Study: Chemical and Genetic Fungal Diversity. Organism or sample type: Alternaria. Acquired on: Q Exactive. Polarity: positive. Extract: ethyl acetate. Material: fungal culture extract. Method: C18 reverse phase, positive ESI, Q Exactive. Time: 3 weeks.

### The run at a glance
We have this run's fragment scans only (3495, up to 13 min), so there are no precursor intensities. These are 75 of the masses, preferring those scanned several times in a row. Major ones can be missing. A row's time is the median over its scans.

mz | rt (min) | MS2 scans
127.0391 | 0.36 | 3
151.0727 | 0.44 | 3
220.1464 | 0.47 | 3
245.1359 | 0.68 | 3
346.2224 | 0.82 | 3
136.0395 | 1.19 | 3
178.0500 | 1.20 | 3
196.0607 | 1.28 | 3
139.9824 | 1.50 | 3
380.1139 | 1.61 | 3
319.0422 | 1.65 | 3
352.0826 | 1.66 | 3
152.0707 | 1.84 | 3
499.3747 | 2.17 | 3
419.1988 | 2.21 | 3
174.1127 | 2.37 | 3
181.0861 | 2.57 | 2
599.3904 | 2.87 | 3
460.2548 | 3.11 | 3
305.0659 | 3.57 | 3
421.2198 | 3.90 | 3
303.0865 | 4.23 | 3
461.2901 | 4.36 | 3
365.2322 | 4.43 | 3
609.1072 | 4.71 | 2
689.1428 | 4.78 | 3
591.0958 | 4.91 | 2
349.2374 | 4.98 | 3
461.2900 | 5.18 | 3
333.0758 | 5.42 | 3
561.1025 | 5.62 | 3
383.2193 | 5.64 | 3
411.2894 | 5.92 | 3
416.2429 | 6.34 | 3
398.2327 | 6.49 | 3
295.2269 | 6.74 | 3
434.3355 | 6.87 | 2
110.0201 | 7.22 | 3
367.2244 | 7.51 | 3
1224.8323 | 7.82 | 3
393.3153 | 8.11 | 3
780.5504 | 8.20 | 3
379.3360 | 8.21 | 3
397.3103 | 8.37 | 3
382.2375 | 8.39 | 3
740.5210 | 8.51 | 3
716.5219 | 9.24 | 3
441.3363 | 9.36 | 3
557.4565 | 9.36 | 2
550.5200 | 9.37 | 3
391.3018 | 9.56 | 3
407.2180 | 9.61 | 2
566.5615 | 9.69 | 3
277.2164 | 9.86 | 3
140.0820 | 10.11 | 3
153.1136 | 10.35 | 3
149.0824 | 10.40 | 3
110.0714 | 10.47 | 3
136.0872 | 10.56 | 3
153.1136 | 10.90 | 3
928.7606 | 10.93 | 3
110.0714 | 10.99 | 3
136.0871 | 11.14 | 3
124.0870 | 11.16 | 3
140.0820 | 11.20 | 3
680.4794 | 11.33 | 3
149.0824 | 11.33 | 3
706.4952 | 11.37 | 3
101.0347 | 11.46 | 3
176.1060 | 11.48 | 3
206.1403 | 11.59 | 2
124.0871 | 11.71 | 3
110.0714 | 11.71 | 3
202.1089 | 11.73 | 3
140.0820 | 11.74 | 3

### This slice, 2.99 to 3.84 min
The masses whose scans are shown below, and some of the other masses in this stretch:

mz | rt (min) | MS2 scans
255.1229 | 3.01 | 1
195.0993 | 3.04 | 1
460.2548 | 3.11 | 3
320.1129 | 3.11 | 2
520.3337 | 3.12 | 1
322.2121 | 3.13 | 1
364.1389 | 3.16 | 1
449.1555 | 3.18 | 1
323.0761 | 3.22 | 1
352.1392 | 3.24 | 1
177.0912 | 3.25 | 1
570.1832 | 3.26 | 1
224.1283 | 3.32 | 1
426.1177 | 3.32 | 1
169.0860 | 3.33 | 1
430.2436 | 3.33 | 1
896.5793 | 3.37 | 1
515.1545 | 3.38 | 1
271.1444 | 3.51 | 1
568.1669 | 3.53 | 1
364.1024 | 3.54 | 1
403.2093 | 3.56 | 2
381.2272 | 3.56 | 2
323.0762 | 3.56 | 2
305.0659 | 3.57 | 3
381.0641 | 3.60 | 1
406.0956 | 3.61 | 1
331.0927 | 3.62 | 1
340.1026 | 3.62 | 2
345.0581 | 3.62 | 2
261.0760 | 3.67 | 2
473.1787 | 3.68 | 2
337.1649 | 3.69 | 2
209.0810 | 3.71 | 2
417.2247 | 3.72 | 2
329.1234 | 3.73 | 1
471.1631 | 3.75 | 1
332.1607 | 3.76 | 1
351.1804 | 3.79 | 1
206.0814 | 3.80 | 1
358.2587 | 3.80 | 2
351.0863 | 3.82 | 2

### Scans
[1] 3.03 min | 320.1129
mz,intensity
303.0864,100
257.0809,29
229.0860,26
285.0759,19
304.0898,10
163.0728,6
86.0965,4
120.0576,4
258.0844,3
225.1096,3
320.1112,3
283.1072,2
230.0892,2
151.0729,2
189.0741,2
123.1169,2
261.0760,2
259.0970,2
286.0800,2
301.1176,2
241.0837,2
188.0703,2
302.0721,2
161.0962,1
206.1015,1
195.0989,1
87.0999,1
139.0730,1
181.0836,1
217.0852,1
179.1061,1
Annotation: Likely formula C16H14O6 ([M+NH4]+, ion C16H18NO6+). Estimated probability 0.99.
Assigned peaks: 229.0860 = C14H13O3+ (C2H5NO3 lost); 257.0809 = C15H13O4+ (CH5NO2 lost); 285.0759 = C16H13O5+ (H2O + NH3 lost); 303.0864 = C16H15O6+ (NH3 lost); 320.1112 = C16H18NO6+ (precursor)

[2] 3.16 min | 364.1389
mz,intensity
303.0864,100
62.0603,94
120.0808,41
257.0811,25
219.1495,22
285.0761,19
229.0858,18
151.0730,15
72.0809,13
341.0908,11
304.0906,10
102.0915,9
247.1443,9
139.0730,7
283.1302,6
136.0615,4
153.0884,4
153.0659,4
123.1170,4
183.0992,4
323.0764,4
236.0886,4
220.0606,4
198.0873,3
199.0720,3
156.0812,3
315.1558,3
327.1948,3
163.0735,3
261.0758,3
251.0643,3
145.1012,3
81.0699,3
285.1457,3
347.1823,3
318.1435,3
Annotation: Best ion formula, uncertain: C18H22NO7+. Estimated probability 0.61.
Assigned peaks: 62.0603 = C2H8NO+; 72.0809 = C4H10N+; 102.0915 = C5H12NO+; 120.0808 = C8H10N+; 136.0615 = C4H10NO4+; 229.0858 = C14H13O3+; 257.0811 = C15H13O4+; 285.0761 = C16H13O5+; 303.0864 = C16H15O6+ (C2H7NO lost)

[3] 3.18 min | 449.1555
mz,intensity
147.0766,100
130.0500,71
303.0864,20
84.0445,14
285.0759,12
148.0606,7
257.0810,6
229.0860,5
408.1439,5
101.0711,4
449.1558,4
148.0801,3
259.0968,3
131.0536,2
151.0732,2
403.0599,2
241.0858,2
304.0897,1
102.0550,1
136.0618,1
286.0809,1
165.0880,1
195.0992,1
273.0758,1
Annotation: Likely formula C21H24N2O9 ([M+H]+, ion C21H25N2O9+). Estimated probability 0.84.
Assigned peaks: 84.0445 = C4H6NO+; 101.0711 = C4H9N2O+; 130.0500 = C5H8NO3+; 147.0766 = C5H11N2O3+; 148.0606 = C5H10NO4+; 229.0860 = C14H13O3+; 257.0810 = C15H13O4+; 285.0759 = C16H13O5+; 303.0864 = C16H15O6+; 449.1558 = C21H25N2O9+ (precursor)
Chance of each structure for C21H24N2O9 [M+H]+: 15% NC(=O)CCC(NCc1c(O)cc(O)c2c1OC(c1ccc(O)c(O)c1)C(O)C2)C(=O)O (in silico); 85% other

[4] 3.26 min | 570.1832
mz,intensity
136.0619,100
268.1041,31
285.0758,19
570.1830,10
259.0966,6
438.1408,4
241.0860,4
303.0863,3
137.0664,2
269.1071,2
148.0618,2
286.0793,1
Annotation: Small ions: 136.0619 C5H6N5+. Possible markers: 136.0619 (protonated adenine). Ranked ion formulas (unconfirmed): C26H28N5O10+, score 0.17.

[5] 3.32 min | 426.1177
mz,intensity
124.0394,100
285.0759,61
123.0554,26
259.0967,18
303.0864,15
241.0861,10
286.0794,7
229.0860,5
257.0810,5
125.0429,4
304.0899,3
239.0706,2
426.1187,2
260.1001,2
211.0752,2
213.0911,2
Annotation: Best ion formula, uncertain: C22H20NO8+. This scan alone may not settle the call. Estimated probability 0.61.
Assigned peaks: 124.0394 = C6H6NO2+; 229.0860 = C14H13O3+; 241.0861 = C15H13O3+; 257.0810 = C15H13O4+; 259.0967 = C15H15O4+; 285.0759 = C16H13O5+; 303.0864 = C16H15O6+; 426.1187 = C22H20NO8+ (precursor)

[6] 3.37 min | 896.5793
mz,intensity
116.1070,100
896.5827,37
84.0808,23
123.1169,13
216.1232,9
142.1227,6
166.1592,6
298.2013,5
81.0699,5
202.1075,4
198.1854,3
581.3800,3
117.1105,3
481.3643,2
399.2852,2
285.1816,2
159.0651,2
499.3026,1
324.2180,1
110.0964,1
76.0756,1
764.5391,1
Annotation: Small ions: 166.1592 C11H20N+, 142.1227 C8H16NO+, 123.1169 C9H15+, 116.1070 C6H14NO+, 84.0808 C5H10N+. Possible markers: 84.0808 (lysine or pipecolate immonium).

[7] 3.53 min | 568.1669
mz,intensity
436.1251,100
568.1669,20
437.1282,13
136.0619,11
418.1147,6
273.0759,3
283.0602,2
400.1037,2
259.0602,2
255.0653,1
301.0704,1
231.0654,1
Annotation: Precursor loses C5H8O4 to 436.1251. Small ions: 136.0619 C5H6N5+.

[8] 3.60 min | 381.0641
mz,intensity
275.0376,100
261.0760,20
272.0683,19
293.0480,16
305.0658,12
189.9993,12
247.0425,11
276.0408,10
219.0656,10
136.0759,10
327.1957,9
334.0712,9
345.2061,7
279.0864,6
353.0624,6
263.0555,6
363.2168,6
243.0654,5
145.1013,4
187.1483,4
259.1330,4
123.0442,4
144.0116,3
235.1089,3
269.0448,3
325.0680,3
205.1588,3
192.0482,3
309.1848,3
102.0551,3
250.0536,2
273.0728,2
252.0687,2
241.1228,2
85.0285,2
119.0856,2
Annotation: Likely formula C17H16O8S ([M+H]+, ion C17H17O8S+). Estimated probability 0.91. Likely class: Benzopyrans.
Assigned peaks: 145.1013 = C11H13+; 219.0656 = C12H11O4+; 243.0654 = C14H11O4+; 247.0425 = C13H11O3S+; 261.0760 = C14H13O5+; 263.0555 = C13H11O6+; 272.0683 = C15H12O5+•; 275.0376 = C14H11O4S+; 279.0864 = C14H15O6+; 293.0480 = C14H13O5S+ (C3H4O3 lost); 305.0658 = C15H13O7+ (C2H4OS lost)

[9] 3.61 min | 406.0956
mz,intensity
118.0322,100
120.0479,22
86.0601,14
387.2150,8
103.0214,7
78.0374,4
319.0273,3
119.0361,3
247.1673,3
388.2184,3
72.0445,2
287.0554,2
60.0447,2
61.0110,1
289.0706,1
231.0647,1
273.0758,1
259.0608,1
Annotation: Best ion formula, uncertain: C19H20NO7S+. Estimated probability 0.68.
Assigned peaks: 78.0374 = C2H8NS+; 86.0601 = C4H8NO+; 103.0214 = C4H7OS+; 118.0322 = C4H8NOS+; 120.0479 = C4H10NOS+

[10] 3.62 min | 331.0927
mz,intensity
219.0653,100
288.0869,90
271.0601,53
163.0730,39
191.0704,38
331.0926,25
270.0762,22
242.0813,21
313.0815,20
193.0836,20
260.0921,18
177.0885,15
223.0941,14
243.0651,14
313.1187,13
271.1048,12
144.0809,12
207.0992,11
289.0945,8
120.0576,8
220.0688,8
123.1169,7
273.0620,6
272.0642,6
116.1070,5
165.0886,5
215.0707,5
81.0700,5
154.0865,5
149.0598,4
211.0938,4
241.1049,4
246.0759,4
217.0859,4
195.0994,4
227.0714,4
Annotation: Best ion formula, uncertain: C16H15N2O6+. Estimated probability 0.59.
Assigned peaks: 81.0700 = C6H9+; 144.0809 = C10H10N+; 149.0598 = C9H9O2+; 191.0704 = C11H11O3+; 215.0707 = C13H11O3+; 219.0653 = C12H11O4+; 242.0813 = C14H12NO3+ (C2H3NO3 lost); 243.0651 = C14H11O4+ (C2H4N2O2 lost); 260.0921 = C14H14NO4+ (C2HNO2 lost); 270.0762 = C15H12NO4+ (CH3NO2 lost); 271.0601 = C15H11O5+ (CH4N2O lost); 288.0869 = C15H14NO5+ (HNCO lost); 313.0815 = C16H13N2O5+ (H2O lost); 331.0926 = C16H15N2O6+ (precursor)

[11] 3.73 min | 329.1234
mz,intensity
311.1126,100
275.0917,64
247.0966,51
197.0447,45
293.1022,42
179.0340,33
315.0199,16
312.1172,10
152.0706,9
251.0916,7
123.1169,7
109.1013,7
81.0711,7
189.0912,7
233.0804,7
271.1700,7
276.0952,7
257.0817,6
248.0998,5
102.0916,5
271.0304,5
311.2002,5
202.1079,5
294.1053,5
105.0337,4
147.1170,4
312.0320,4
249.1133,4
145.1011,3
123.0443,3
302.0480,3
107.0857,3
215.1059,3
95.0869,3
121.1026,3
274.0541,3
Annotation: Likely formula C15H20O8 ([M+H]+, ion C15H21O8+). Estimated probability 0.93.
Assigned peaks: 105.0337 = C7H5O+; 109.1013 = C8H13+; 123.1169 = C9H15+; 147.1170 = C11H15+; 179.0340 = C9H7O4+; 189.0912 = C12H13O2+; 197.0447 = C9H9O5+; 233.0804 = C13H13O4+; 247.0966 = C14H15O4+; 251.0916 = C13H15O5+ (C2H6O3 lost); 257.0817 = C15H13O4+; 275.0917 = C15H15O5+ (3 H2O lost); 293.1022 = C15H17O6+ (2 H2O lost); 311.1126 = C15H19O7+ (H2O lost)

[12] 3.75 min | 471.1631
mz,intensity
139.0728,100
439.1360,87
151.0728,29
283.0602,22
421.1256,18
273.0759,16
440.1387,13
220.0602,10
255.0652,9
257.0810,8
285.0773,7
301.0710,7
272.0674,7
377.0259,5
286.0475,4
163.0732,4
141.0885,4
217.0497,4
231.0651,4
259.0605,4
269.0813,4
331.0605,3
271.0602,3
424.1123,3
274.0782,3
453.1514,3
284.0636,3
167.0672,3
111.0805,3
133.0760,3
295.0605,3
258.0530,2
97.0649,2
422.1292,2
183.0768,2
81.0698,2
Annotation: Precursor loses CH4O to 439.1360. Ranked ion formulas (unconfirmed): C23H28NaO9+, score 0.53. If right, neutral C23H28O9, [M+Na]+. Under C23H28NaO9+: assigned product ions: 439.1360 C22H24NaO8+, 301.0710 C16H13O6+, 283.0602 C16H11O5+, 273.0759 C15H13O5+, 257.0810 C15H13O4+, 255.0652 C15H11O4+, 163.0732 C8H12NaO2+, 151.0728 C7H12NaO2+, 141.0885 C6H14NaO2+, 139.0728 C6H12NaO2+.

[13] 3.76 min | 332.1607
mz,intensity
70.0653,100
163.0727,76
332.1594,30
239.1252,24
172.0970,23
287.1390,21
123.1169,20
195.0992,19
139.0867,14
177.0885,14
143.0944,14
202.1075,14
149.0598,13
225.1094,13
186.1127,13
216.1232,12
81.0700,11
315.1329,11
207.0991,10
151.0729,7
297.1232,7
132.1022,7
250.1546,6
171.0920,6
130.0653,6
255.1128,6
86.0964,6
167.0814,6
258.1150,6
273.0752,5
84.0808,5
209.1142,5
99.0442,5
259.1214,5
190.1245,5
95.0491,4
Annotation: Likely formula C17H21N3O4 ([M+H]+, ion C17H22N3O4+). Estimated probability 0.87.
Assigned peaks: 70.0653 = C4H8N+; 81.0700 = C6H9+; 84.0808 = C5H10N+; 86.0964 = C5H12N+; 95.0491 = C6H7O+; 99.0442 = C5H7O2+; 123.1169 = C9H15+; 130.0653 = C9H8N+; 132.1022 = C6H14NO2+; 139.0867 = C7H11N2O+; 149.0598 = C9H9O2+; 167.0814 = C8H11N2O2+; 171.0920 = C11H11N2+; 172.0970 = C8H14NO3+; 186.1127 = C9H16NO3+; 202.1075 = C9H16NO4+; 216.1232 = C10H18NO4+; 250.1546 = C13H20N3O2+ (C4H2O2 lost); 255.1128 = C15H15N2O2+ (C2H7NO2 lost); 287.1390 = C16H19N2O3+ (CH3NO lost); 297.1232 = C17H17N2O3+ (H2O + NH3 lost); 332.1594 = C17H22N3O4+ (precursor)
Chance of each structure for C17H21N3O4 [M+H]+: 11% C=C(NC(=O)C1CCCN1)C(=O)NC(Cc1ccccc1)C(=O)O (in silico); 89% other

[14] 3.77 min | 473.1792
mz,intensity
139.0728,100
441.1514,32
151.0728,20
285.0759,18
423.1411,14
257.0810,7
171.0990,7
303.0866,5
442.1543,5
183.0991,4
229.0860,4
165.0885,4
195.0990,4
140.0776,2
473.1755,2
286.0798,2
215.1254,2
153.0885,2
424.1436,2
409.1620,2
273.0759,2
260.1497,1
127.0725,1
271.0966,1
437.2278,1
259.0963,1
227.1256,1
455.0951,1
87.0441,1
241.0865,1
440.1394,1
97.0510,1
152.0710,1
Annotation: Best ion formula, uncertain: C23H30NaO9+. This scan alone may not settle the call. Estimated probability 0.59.
Assigned peaks: 139.0728 = C6H12NaO2+; 151.0728 = C7H12NaO2+; 171.0990 = C7H16NaO3+; 257.0810 = C15H13O4+; 285.0759 = C16H13O5+; 303.0866 = C16H15O6+; 441.1514 = C22H26NaO8+ (CH4O lost); 473.1755 = C23H30NaO9+ (precursor)

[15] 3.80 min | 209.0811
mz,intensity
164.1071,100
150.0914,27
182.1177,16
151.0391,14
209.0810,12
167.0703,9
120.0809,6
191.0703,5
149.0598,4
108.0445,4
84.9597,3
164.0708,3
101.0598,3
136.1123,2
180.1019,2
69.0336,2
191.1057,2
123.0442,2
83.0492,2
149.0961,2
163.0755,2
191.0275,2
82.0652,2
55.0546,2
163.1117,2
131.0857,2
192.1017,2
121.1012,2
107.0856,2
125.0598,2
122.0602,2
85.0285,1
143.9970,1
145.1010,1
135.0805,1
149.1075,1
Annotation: Best ion formula, uncertain: C11H13O4+. Much of the strong signal is not assigned to this ion.

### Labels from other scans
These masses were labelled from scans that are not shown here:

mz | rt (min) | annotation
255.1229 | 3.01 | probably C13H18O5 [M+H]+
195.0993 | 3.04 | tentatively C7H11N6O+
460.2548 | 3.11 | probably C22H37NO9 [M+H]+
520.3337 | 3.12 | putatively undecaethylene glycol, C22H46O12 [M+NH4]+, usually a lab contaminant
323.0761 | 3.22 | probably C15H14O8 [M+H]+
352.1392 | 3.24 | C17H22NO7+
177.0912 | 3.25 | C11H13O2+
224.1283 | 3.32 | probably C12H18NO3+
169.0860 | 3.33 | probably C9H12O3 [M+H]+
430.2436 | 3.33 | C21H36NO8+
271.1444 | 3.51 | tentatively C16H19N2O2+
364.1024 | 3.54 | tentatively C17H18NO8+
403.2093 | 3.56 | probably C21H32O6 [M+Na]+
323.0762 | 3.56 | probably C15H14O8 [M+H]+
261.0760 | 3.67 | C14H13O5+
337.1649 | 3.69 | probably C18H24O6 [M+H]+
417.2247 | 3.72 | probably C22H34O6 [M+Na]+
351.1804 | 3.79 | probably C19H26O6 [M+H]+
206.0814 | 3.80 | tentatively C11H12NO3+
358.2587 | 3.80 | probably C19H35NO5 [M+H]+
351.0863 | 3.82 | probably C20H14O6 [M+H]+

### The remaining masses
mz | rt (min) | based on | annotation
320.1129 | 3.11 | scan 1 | probably C16H14O6 [M+NH4]+
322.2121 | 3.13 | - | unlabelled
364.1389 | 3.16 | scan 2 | tentatively C18H22NO7+
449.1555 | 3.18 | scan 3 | probably C21H24N2O9 [M+H]+
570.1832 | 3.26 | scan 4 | unlabelled
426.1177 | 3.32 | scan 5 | tentatively C22H20NO8+
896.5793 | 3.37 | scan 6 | unlabelled
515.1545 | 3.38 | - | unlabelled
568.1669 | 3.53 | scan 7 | unlabelled
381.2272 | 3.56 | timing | probably [M+H]+ of the molecule that gives 403.2093 (C21H32O6)
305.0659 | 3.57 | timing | probably [M+H-H2O]+ of the molecule that gives 323.0762 (C15H14O8)
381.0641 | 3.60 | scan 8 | probably C17H16O8S [M+H]+
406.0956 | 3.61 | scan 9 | tentatively C19H20NO7S+
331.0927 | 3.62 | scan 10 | tentatively C16H15N2O6+
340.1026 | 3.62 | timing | probably [M+NH4]+ of the molecule that gives 323.0762 (C15H14O8)
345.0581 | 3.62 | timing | probably [M+Na]+ of the molecule that gives 323.0762 (C15H14O8)
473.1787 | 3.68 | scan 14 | tentatively C23H30NaO9+
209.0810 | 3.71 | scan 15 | tentatively C11H13O4+ (the spectrum may be mixed)
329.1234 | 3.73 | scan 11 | probably C15H20O8 [M+H]+
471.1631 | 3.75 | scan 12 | unlabelled
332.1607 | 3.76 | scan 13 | probably C17H21N3O4 [M+H]+

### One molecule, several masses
- At 3.56 min, 2 masses probably come from one molecule, C21H32O6: 403.2093 [M+Na]+ and 381.2272 [M+H]+.
- At 3.56 min, 4 masses probably come from one molecule, C15H14O8: 323.0762 [M+H]+, 345.0581 [M+Na]+, 340.1026 [M+NH4]+ and 305.0659 [M+H-H2O]+.